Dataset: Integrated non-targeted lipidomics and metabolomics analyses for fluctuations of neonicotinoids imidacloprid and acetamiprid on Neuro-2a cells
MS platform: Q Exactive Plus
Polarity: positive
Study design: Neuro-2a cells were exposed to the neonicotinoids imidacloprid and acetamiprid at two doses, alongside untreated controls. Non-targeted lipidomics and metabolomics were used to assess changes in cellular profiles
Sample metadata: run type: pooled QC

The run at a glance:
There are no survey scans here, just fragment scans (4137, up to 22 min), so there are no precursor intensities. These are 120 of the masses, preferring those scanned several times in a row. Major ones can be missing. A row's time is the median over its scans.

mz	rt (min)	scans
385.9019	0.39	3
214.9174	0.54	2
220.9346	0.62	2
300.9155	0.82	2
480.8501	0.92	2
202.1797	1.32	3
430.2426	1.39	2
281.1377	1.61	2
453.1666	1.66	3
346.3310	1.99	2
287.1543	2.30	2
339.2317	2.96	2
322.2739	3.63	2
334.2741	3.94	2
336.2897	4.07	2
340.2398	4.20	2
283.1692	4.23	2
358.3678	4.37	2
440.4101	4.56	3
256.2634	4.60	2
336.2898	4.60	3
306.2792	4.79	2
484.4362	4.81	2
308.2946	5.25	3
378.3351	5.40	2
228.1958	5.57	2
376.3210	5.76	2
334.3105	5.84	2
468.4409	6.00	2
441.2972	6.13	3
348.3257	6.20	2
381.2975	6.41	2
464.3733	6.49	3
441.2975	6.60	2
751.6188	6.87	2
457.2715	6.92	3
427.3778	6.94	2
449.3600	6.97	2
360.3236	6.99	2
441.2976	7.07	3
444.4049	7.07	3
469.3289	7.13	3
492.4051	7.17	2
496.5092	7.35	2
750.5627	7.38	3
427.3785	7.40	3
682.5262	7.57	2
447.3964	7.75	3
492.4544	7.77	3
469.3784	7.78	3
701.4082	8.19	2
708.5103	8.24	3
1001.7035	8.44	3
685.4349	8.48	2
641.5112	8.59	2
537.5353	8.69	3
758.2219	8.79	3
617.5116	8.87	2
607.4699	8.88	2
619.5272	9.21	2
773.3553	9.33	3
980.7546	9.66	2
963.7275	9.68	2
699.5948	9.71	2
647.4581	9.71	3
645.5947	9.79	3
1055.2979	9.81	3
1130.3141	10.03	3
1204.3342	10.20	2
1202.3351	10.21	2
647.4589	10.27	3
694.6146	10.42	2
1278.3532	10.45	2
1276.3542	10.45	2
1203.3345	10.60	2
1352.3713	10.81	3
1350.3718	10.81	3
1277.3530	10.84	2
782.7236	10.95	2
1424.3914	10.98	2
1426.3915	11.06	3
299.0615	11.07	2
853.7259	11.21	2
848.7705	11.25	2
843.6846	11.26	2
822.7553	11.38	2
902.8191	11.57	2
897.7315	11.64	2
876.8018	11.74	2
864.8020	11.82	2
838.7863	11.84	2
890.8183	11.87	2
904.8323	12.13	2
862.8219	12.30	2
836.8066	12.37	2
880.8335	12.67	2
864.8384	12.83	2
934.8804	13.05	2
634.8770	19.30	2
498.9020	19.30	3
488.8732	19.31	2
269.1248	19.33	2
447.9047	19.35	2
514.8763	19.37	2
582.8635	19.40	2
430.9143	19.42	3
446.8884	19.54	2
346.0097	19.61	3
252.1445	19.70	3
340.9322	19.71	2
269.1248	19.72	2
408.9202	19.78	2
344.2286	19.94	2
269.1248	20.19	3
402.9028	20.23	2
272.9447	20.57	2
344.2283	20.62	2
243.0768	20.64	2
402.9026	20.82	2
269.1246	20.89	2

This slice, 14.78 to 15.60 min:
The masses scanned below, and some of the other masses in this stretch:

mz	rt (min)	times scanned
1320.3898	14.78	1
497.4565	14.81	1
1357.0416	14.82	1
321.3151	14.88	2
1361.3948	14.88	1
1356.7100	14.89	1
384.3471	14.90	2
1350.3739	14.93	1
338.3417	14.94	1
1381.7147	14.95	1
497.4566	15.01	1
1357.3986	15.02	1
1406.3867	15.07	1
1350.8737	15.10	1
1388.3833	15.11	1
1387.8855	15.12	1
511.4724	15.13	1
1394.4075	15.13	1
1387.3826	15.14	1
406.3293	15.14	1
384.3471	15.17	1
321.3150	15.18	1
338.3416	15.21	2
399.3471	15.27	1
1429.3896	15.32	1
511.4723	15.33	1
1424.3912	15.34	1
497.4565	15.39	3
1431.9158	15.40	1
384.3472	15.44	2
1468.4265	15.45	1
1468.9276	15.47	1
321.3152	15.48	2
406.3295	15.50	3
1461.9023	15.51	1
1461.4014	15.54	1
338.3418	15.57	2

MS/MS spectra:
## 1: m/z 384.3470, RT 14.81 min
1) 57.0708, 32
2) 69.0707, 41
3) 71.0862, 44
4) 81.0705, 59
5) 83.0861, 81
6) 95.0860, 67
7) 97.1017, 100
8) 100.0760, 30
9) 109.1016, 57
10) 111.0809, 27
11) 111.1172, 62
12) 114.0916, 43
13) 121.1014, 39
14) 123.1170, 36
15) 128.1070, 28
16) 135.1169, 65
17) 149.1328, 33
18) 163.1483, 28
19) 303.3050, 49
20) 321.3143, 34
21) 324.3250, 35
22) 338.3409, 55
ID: Likely formula C23H45NO3 ([M+H]+, ion C23H46NO3+).
Fragment ions: 57.0708 C4H9+; 69.0707 C5H9+; 71.0862 C5H11+; 81.0705 C6H9+; 83.0861 C6H11+; 95.0860 C7H11+; 97.1017 C7H13+; 100.0760 C5H10NO+; 109.1016 C8H13+; 111.0809 C7H11O+; 111.1172 C8H15+; 114.0916 C6H12NO+; 121.1014 C9H13+; 128.1070 C7H14NO+; 135.1169 C10H15+; 149.1328 C11H17+; 163.1483 C12H19+; 303.3050 C22H39+

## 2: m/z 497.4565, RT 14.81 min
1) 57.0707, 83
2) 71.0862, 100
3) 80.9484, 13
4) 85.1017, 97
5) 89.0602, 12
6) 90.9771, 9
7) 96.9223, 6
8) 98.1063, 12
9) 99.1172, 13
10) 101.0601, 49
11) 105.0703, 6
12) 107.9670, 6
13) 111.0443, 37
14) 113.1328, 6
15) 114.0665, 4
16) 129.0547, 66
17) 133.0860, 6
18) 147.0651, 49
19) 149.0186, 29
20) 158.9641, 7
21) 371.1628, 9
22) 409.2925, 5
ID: Best formula C31H60O4 as [M+H]+; not identified further.
Fragment ions: 57.0707 C4H9+; 71.0862 C5H11+; 85.1017 C6H13+; 99.1172 C7H15+; 101.0601 C5H9O2+; 105.0703 C8H9+; 111.0443 C6H7O2+; 113.1328 C8H17+; 129.0547 C6H9O3+; 147.0651 C6H11O4+

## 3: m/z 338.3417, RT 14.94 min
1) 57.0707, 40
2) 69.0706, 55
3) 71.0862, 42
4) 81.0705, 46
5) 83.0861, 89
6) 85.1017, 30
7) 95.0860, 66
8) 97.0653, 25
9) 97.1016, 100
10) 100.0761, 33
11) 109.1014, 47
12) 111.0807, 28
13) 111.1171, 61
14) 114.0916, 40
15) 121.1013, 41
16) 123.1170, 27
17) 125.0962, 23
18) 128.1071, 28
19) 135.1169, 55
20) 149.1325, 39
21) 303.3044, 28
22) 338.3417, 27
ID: Ion formula C22H44NO+; adduct and structure open.
Fragment ions: 57.0707 C4H9+; 69.0706 C5H9+; 71.0862 C5H11+; 81.0705 C6H9+; 83.0861 C6H11+; 85.1017 C6H13+; 95.0860 C7H11+; 97.0653 C6H9O+; 97.1016 C7H13+; 100.0761 C5H10NO+; 109.1014 C8H13+; 111.0807 C7H11O+; 111.1171 C8H15+; 114.0916 C6H12NO+; 121.1013 C9H13+; 125.0962 C8H13O+; 128.1071 C7H14NO+; 135.1169 C10H15+; 149.1325 C11H17+; 303.3044 C22H39+ loss of H2O + NH3; 338.3417 C22H44NO+ (precursor)

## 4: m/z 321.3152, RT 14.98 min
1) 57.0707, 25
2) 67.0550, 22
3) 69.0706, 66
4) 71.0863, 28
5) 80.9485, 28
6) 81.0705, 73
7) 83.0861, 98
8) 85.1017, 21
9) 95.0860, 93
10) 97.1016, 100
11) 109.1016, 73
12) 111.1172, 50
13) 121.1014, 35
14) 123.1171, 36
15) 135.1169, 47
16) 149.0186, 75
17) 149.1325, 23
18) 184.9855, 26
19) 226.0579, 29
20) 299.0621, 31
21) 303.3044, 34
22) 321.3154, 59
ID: Ion formula C22H41O+; adduct and structure open.
Fragment ions: 57.0707 C4H9+; 67.0550 C5H7+; 69.0706 C5H9+; 71.0863 C5H11+; 81.0705 C6H9+; 83.0861 C6H11+; 85.1017 C6H13+; 95.0860 C7H11+; 97.1016 C7H13+; 109.1016 C8H13+; 111.1172 C8H15+; 121.1014 C9H13+; 135.1169 C10H15+ loss of C12H26O; 149.1325 C11H17+ loss of C11H24O; 303.3044 C22H39+ loss of H2O; 321.3154 C22H41O+ (precursor)

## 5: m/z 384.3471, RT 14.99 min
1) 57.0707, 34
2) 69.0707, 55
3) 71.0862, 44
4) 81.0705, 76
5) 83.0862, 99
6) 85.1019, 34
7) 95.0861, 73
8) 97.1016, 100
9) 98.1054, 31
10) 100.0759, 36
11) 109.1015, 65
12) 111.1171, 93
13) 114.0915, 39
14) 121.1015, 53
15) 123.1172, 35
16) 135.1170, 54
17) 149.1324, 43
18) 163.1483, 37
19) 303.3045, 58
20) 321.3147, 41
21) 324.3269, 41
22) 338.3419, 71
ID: Likely formula C23H45NO3 ([M+H]+, ion C23H46NO3+).
Fragment ions: 57.0707 C4H9+; 69.0707 C5H9+; 71.0862 C5H11+; 81.0705 C6H9+; 83.0862 C6H11+; 85.1019 C6H13+; 95.0861 C7H11+; 97.1016 C7H13+; 100.0759 C5H10NO+; 109.1015 C8H13+; 111.1171 C8H15+; 114.0915 C6H12NO+; 121.1015 C9H13+; 135.1170 C10H15+; 149.1324 C11H17+; 163.1483 C12H19+; 303.3045 C22H39+; 321.3147 C22H41O+ loss of CH5NO2; 324.3269 C21H42NO+ loss of C2H4O2; 338.3419 C22H44NO+ loss of CH2O2

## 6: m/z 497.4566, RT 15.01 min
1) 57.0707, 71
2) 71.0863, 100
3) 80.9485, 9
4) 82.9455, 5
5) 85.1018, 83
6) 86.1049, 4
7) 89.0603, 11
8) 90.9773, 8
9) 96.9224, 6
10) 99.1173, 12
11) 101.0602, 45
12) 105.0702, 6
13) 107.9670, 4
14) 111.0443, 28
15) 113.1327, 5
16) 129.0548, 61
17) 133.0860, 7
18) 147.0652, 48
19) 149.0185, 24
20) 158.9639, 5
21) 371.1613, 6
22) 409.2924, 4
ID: Formula C31H60O4 ([M+H]+), rings plus double bonds: 2. No structure assigned.
Fragment ions: 57.0707 C4H9+; 71.0863 C5H11+; 85.1018 C6H13+; 99.1173 C7H15+; 101.0602 C5H9O2+; 105.0702 C8H9+; 111.0443 C6H7O2+; 113.1327 C8H17+; 129.0548 C6H9O3+; 147.0652 C6H11O4+

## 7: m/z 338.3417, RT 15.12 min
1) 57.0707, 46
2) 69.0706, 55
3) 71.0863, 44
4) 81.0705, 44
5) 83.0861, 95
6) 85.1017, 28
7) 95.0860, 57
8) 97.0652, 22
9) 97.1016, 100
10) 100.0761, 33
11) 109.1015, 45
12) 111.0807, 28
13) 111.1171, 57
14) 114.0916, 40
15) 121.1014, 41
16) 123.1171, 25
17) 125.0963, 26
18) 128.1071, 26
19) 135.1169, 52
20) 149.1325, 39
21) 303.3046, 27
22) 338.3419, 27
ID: Ion formula C22H44NO+; adduct and structure open.
Fragment ions: 57.0707 C4H9+; 69.0706 C5H9+; 71.0863 C5H11+; 81.0705 C6H9+; 83.0861 C6H11+; 85.1017 C6H13+; 95.0860 C7H11+; 97.0652 C6H9O+; 97.1016 C7H13+; 100.0761 C5H10NO+; 109.1015 C8H13+; 111.0807 C7H11O+; 111.1171 C8H15+; 114.0916 C6H12NO+; 121.1014 C9H13+; 125.0963 C8H13O+; 128.1071 C7H14NO+; 135.1169 C10H15+; 149.1325 C11H17+; 303.3046 C22H39+ loss of H2O + NH3; 338.3419 C22H44NO+ (precursor)

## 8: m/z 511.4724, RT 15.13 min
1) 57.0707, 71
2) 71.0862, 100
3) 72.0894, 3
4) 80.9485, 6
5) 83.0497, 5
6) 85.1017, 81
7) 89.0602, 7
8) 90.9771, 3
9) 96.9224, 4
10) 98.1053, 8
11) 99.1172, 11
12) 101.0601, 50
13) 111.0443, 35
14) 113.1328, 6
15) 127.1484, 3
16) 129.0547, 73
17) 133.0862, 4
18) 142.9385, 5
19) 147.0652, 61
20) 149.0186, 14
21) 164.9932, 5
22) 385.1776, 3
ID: Ion formula C32H63O4+; adduct and structure open. Class: Fatty Acyls.
Fragment ions: 57.0707 C4H9+; 71.0862 C5H11+; 83.0497 C5H7O+; 85.1017 C6H13+; 99.1172 C7H15+; 101.0601 C5H9O2+; 111.0443 C6H7O2+; 113.1328 C8H17+; 129.0547 C6H9O3+; 147.0652 C6H11O4+

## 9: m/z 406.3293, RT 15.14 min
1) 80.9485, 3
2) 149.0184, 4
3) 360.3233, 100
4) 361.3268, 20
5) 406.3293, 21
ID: Ion formula C23H45NNaO3+; adduct and structure open. This ion alone may not settle the call.
Fragment ions: 360.3233 C22H43NNaO+ loss of CH2O2; 406.3293 C23H45NNaO3+ (precursor)

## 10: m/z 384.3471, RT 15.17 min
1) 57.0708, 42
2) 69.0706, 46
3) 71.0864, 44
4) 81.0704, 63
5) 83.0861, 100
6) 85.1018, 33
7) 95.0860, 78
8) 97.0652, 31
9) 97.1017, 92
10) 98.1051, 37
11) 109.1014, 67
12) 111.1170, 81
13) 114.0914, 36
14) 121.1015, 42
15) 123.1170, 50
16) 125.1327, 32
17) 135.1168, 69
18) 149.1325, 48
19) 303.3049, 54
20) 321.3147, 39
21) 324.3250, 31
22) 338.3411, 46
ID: Likely formula C23H45NO3 ([M+H]+, ion C23H46NO3+).
Fragment ions: 57.0708 C4H9+; 69.0706 C5H9+; 71.0864 C5H11+; 81.0704 C6H9+; 83.0861 C6H11+; 85.1018 C6H13+; 95.0860 C7H11+; 97.0652 C6H9O+; 97.1017 C7H13+; 109.1014 C8H13+; 111.1170 C8H15+; 114.0914 C6H12NO+; 121.1015 C9H13+; 125.1327 C9H17+; 135.1168 C10H15+; 149.1325 C11H17+; 303.3049 C22H39+

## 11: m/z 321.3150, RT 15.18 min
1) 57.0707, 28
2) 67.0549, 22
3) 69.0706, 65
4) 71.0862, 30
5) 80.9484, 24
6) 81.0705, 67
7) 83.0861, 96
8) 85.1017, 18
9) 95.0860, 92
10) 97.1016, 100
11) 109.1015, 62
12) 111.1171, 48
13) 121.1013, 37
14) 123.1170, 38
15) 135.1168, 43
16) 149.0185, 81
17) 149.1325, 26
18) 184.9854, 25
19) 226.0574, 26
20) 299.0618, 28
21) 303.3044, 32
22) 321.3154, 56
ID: Ion formula C22H41O+; adduct and structure open.
Fragment ions: 57.0707 C4H9+; 67.0549 C5H7+; 69.0706 C5H9+; 71.0862 C5H11+; 81.0705 C6H9+; 83.0861 C6H11+; 85.1017 C6H13+; 95.0860 C7H11+; 97.1016 C7H13+; 109.1015 C8H13+; 111.1171 C8H15+; 121.1013 C9H13+; 135.1168 C10H15+ loss of C12H26O; 149.1325 C11H17+ loss of C11H24O; 303.3044 C22H39+ loss of H2O; 321.3154 C22H41O+ (precursor)

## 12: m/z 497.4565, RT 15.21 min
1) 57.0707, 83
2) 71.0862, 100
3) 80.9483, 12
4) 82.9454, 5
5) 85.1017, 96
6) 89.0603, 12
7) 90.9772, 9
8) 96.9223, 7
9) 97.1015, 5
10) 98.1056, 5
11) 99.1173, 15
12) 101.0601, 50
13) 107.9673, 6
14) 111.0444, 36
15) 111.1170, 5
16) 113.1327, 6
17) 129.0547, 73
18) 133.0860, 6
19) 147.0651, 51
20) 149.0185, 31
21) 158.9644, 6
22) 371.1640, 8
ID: Formula only (level 4): C31H60O4, [M+H]+.
Fragment ions: 57.0707 C4H9+; 71.0862 C5H11+; 85.1017 C6H13+; 97.1015 C7H13+; 99.1173 C7H15+; 101.0601 C5H9O2+; 111.0444 C6H7O2+; 111.1170 C8H15+; 113.1327 C8H17+; 129.0547 C6H9O3+; 147.0651 C6H11O4+

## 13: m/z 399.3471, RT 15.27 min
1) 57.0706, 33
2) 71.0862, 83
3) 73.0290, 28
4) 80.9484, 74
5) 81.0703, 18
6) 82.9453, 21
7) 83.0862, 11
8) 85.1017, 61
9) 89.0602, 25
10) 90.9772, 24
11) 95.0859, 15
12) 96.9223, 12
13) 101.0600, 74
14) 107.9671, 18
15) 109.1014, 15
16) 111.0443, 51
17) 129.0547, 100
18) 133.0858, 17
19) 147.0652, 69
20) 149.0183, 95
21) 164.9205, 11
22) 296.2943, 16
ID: Likely formula C24H46O4 ([M+H]+, ion C24H47O4+). Class: Fatty Acyls.
Fragment ions: 57.0706 C4H9+; 71.0862 C5H11+; 73.0290 C3H5O2+; 81.0703 C6H9+; 83.0862 C6H11+; 85.1017 C6H13+; 95.0859 C7H11+; 101.0600 C5H9O2+; 109.1014 C8H13+; 111.0443 C6H7O2+; 129.0547 C6H9O3+; 147.0652 C6H11O4+
Possible structures for C24H46O4 [M+H]+ (probability): bis(7-methyloctyl) hexanedioate, CC(C)CCCCCCOC(=O)CCCCC(=O)OCCCCCCC(C)C: 0.17; 6-(16-methylheptadecoxy)-6-oxohexanoic acid, CC(C)CCCCCCCCCCCCCCCOC(=O)CCCCC(=O)O: 0.05; dinonyl hexanedioate, CCCCCCCCCOC(=O)CCCCC(=O)OCCCCCCCCC: 0.03; 6-octadecoxy-6-oxohexanoic acid, CCCCCCCCCCCCCCCCCCOC(=O)CCCCC(=O)O: 0.03; something else: 0.72

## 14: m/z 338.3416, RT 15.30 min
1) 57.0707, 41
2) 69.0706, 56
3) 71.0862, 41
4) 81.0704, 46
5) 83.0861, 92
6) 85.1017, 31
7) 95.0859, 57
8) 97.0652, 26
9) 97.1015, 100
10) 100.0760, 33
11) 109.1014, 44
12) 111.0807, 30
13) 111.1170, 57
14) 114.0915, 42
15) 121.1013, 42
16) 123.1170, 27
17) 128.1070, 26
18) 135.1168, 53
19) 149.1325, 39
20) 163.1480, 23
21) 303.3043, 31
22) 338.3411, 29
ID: Ion formula C22H44NO+; adduct and structure open. Class: Fatty Acyls.
Fragment ions: 57.0707 C4H9+; 69.0706 C5H9+; 71.0862 C5H11+; 81.0704 C6H9+; 83.0861 C6H11+; 85.1017 C6H13+; 95.0859 C7H11+; 97.0652 C6H9O+; 97.1015 C7H13+; 100.0760 C5H10NO+; 109.1014 C8H13+; 111.0807 C7H11O+; 111.1170 C8H15+; 114.0915 C6H12NO+; 121.1013 C9H13+; 128.1070 C7H14NO+; 135.1168 C10H15+; 149.1325 C11H17+; 163.1480 C12H19+; 303.3043 C22H39+ loss of H2O + NH3; 338.3411 C22H44NO+ (precursor)

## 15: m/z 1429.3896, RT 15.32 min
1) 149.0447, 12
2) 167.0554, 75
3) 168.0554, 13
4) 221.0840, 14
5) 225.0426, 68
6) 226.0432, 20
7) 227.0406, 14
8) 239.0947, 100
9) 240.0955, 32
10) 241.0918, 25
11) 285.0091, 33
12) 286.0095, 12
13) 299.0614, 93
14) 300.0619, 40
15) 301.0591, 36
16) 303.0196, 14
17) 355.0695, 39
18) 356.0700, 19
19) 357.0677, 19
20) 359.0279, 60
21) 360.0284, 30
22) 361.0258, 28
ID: Likely siloxane background ion.

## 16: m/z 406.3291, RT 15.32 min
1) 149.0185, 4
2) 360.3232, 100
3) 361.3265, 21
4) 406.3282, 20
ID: Ion formula C23H45NNaO3+; adduct and structure open. This ion alone may not settle the call.
Fragment ions: 360.3232 C22H43NNaO+ loss of CH2O2; 406.3282 C23H45NNaO3+ (precursor)

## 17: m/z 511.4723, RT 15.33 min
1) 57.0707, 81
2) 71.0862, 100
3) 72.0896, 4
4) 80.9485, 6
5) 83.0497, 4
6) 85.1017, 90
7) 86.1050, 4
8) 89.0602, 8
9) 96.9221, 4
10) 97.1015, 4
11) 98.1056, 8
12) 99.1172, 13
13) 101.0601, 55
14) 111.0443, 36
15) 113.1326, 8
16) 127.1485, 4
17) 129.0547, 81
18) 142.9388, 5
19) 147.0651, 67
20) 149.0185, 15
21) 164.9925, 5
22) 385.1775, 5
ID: Ion formula C32H63O4+; adduct and structure open. Class: Fatty Acyls.
Fragment ions: 57.0707 C4H9+; 71.0862 C5H11+; 83.0497 C5H7O+; 85.1017 C6H13+; 99.1172 C7H15+; 101.0601 C5H9O2+; 111.0443 C6H7O2+; 113.1326 C8H17+; 129.0547 C6H9O3+; 147.0651 C6H11O4+

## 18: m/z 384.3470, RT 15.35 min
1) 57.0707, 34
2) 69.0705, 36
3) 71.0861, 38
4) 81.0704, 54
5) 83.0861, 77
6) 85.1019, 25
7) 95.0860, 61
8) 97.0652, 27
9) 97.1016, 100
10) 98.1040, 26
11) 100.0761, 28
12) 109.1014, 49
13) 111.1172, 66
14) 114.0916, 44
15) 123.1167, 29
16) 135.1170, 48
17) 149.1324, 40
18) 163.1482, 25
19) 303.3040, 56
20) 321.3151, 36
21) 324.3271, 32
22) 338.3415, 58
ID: Likely formula C23H45NO3 ([M+H]+, ion C23H46NO3+).
Fragment ions: 57.0707 C4H9+; 69.0705 C5H9+; 71.0861 C5H11+; 81.0704 C6H9+; 83.0861 C6H11+; 85.1019 C6H13+; 95.0860 C7H11+; 97.0652 C6H9O+; 97.1016 C7H13+; 100.0761 C5H10NO+; 109.1014 C8H13+; 111.1172 C8H15+; 114.0916 C6H12NO+; 135.1170 C10H15+; 149.1324 C11H17+; 163.1482 C12H19+; 321.3151 C22H41O+ loss of CH5NO2; 324.3271 C21H42NO+ loss of C2H4O2; 338.3415 C22H44NO+ loss of CH2O2

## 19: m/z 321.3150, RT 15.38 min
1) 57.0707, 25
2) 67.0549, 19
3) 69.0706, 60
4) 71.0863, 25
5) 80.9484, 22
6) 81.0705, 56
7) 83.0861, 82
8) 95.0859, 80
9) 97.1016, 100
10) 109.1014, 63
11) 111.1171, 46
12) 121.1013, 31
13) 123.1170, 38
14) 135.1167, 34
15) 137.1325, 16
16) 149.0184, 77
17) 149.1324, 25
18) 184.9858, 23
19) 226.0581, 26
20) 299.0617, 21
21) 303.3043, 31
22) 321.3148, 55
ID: Ion formula C22H41O+; adduct and structure open.
Fragment ions: 57.0707 C4H9+; 67.0549 C5H7+; 69.0706 C5H9+; 71.0863 C5H11+; 81.0705 C6H9+; 83.0861 C6H11+; 95.0859 C7H11+; 97.1016 C7H13+; 109.1014 C8H13+; 111.1171 C8H15+; 121.1013 C9H13+; 135.1167 C10H15+ loss of C12H26O; 137.1325 C10H17+ loss of C12H24O; 149.1324 C11H17+ loss of C11H24O; 303.3043 C22H39+ loss of H2O; 321.3148 C22H41O+ (precursor)

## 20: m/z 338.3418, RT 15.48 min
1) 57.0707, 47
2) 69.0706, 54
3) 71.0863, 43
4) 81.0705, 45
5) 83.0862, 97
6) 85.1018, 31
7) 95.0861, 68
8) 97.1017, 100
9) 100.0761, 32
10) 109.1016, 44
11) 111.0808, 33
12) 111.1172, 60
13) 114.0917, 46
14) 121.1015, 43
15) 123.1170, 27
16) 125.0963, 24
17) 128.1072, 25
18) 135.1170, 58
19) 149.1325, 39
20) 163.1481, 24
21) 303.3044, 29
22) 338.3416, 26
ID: Ion formula C22H44NO+; adduct and structure open. Class: Fatty Acyls.
Fragment ions: 57.0707 C4H9+; 69.0706 C5H9+; 71.0863 C5H11+; 81.0705 C6H9+; 83.0862 C6H11+; 85.1018 C6H13+; 95.0861 C7H11+; 97.1017 C7H13+; 100.0761 C5H10NO+; 109.1016 C8H13+; 111.0808 C7H11O+; 111.1172 C8H15+; 114.0917 C6H12NO+; 121.1015 C9H13+; 125.0963 C8H13O+; 128.1072 C7H14NO+; 135.1170 C10H15+; 149.1325 C11H17+; 163.1481 C12H19+; 303.3044 C22H39+ loss of H2O + NH3; 338.3416 C22H44NO+ (precursor)

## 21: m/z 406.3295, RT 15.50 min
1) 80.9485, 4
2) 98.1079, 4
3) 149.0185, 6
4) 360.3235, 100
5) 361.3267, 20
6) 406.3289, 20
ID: Ion formula C23H45NNaO3+; adduct and structure open. This ion alone may not settle the call.
Fragment ions: 360.3235 C22H43NNaO+ loss of CH2O2; 406.3289 C23H45NNaO3+ (precursor)

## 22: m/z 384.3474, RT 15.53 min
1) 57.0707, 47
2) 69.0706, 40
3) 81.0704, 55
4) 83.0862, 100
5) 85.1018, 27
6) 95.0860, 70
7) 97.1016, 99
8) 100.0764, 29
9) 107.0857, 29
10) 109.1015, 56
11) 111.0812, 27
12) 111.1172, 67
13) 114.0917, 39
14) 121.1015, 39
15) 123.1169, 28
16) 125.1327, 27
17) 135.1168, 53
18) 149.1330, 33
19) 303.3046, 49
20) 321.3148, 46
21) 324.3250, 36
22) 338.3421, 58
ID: Likely formula C23H45NO3 ([M+H]+, ion C23H46NO3+).
Fragment ions: 57.0707 C4H9+; 69.0706 C5H9+; 81.0704 C6H9+; 83.0862 C6H11+; 85.1018 C6H13+; 95.0860 C7H11+; 97.1016 C7H13+; 100.0764 C5H10NO+; 107.0857 C8H11+; 109.1015 C8H13+; 111.0812 C7H11O+; 111.1172 C8H15+; 114.0917 C6H12NO+; 121.1015 C9H13+; 125.1327 C9H17+; 135.1168 C10H15+; 149.1330 C11H17+; 303.3046 C22H39+; 321.3148 C22H41O+ loss of CH5NO2; 338.3421 C22H44NO+ loss of CH2O2

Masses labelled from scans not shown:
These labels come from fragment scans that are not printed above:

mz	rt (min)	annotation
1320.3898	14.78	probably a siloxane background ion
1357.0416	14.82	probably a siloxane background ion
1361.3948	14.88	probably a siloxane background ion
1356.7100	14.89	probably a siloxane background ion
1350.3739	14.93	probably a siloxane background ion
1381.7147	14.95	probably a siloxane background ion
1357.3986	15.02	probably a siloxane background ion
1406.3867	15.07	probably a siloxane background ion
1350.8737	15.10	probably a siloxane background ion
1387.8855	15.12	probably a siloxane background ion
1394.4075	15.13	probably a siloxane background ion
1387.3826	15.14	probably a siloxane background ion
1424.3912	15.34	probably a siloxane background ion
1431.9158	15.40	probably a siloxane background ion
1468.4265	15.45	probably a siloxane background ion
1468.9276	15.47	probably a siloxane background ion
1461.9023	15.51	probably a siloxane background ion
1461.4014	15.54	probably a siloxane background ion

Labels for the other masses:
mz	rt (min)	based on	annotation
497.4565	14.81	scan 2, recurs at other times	probably C31H60O4 [M+H]+ (perhaps background, or a peak's tail)
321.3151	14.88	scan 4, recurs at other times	C22H41O+ (perhaps background, or a peak's tail)
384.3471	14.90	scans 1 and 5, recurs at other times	probably C23H45NO3 [M+H]+ (perhaps background, or a peak's tail)
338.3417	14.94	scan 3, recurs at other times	C22H44NO+ (perhaps background, or a peak's tail)
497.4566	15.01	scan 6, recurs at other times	probably C31H60O4 [M+H]+ (perhaps background, or a peak's tail)
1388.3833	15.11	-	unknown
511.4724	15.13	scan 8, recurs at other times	C32H63O4+ (perhaps background, or a peak's tail)
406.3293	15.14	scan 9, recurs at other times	probably C23H45NNaO3+ (perhaps background, or a peak's tail)
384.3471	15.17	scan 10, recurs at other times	probably C23H45NO3 [M+H]+ (perhaps background, or a peak's tail)
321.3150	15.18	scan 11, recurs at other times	C22H41O+ (perhaps background, or a peak's tail)
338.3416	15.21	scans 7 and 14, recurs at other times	C22H44NO+ (perhaps background, or a peak's tail)
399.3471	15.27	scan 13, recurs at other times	probably C24H46O4 [M+H]+ (perhaps background, or a peak's tail)
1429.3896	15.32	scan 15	probably a siloxane background ion
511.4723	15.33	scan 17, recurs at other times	C32H63O4+ (perhaps background, or a peak's tail)
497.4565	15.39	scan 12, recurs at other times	probably C31H60O4 [M+H]+ (perhaps background, or a peak's tail)
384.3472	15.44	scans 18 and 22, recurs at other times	probably C23H45NO3 [M+H]+ (perhaps background, or a peak's tail)
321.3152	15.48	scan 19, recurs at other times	C22H41O+ (perhaps background, or a peak's tail)
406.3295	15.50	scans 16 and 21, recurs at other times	probably C23H45NNaO3+ (perhaps background, or a peak's tail)
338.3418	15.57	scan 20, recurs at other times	C22H44NO+ (perhaps background, or a peak's tail)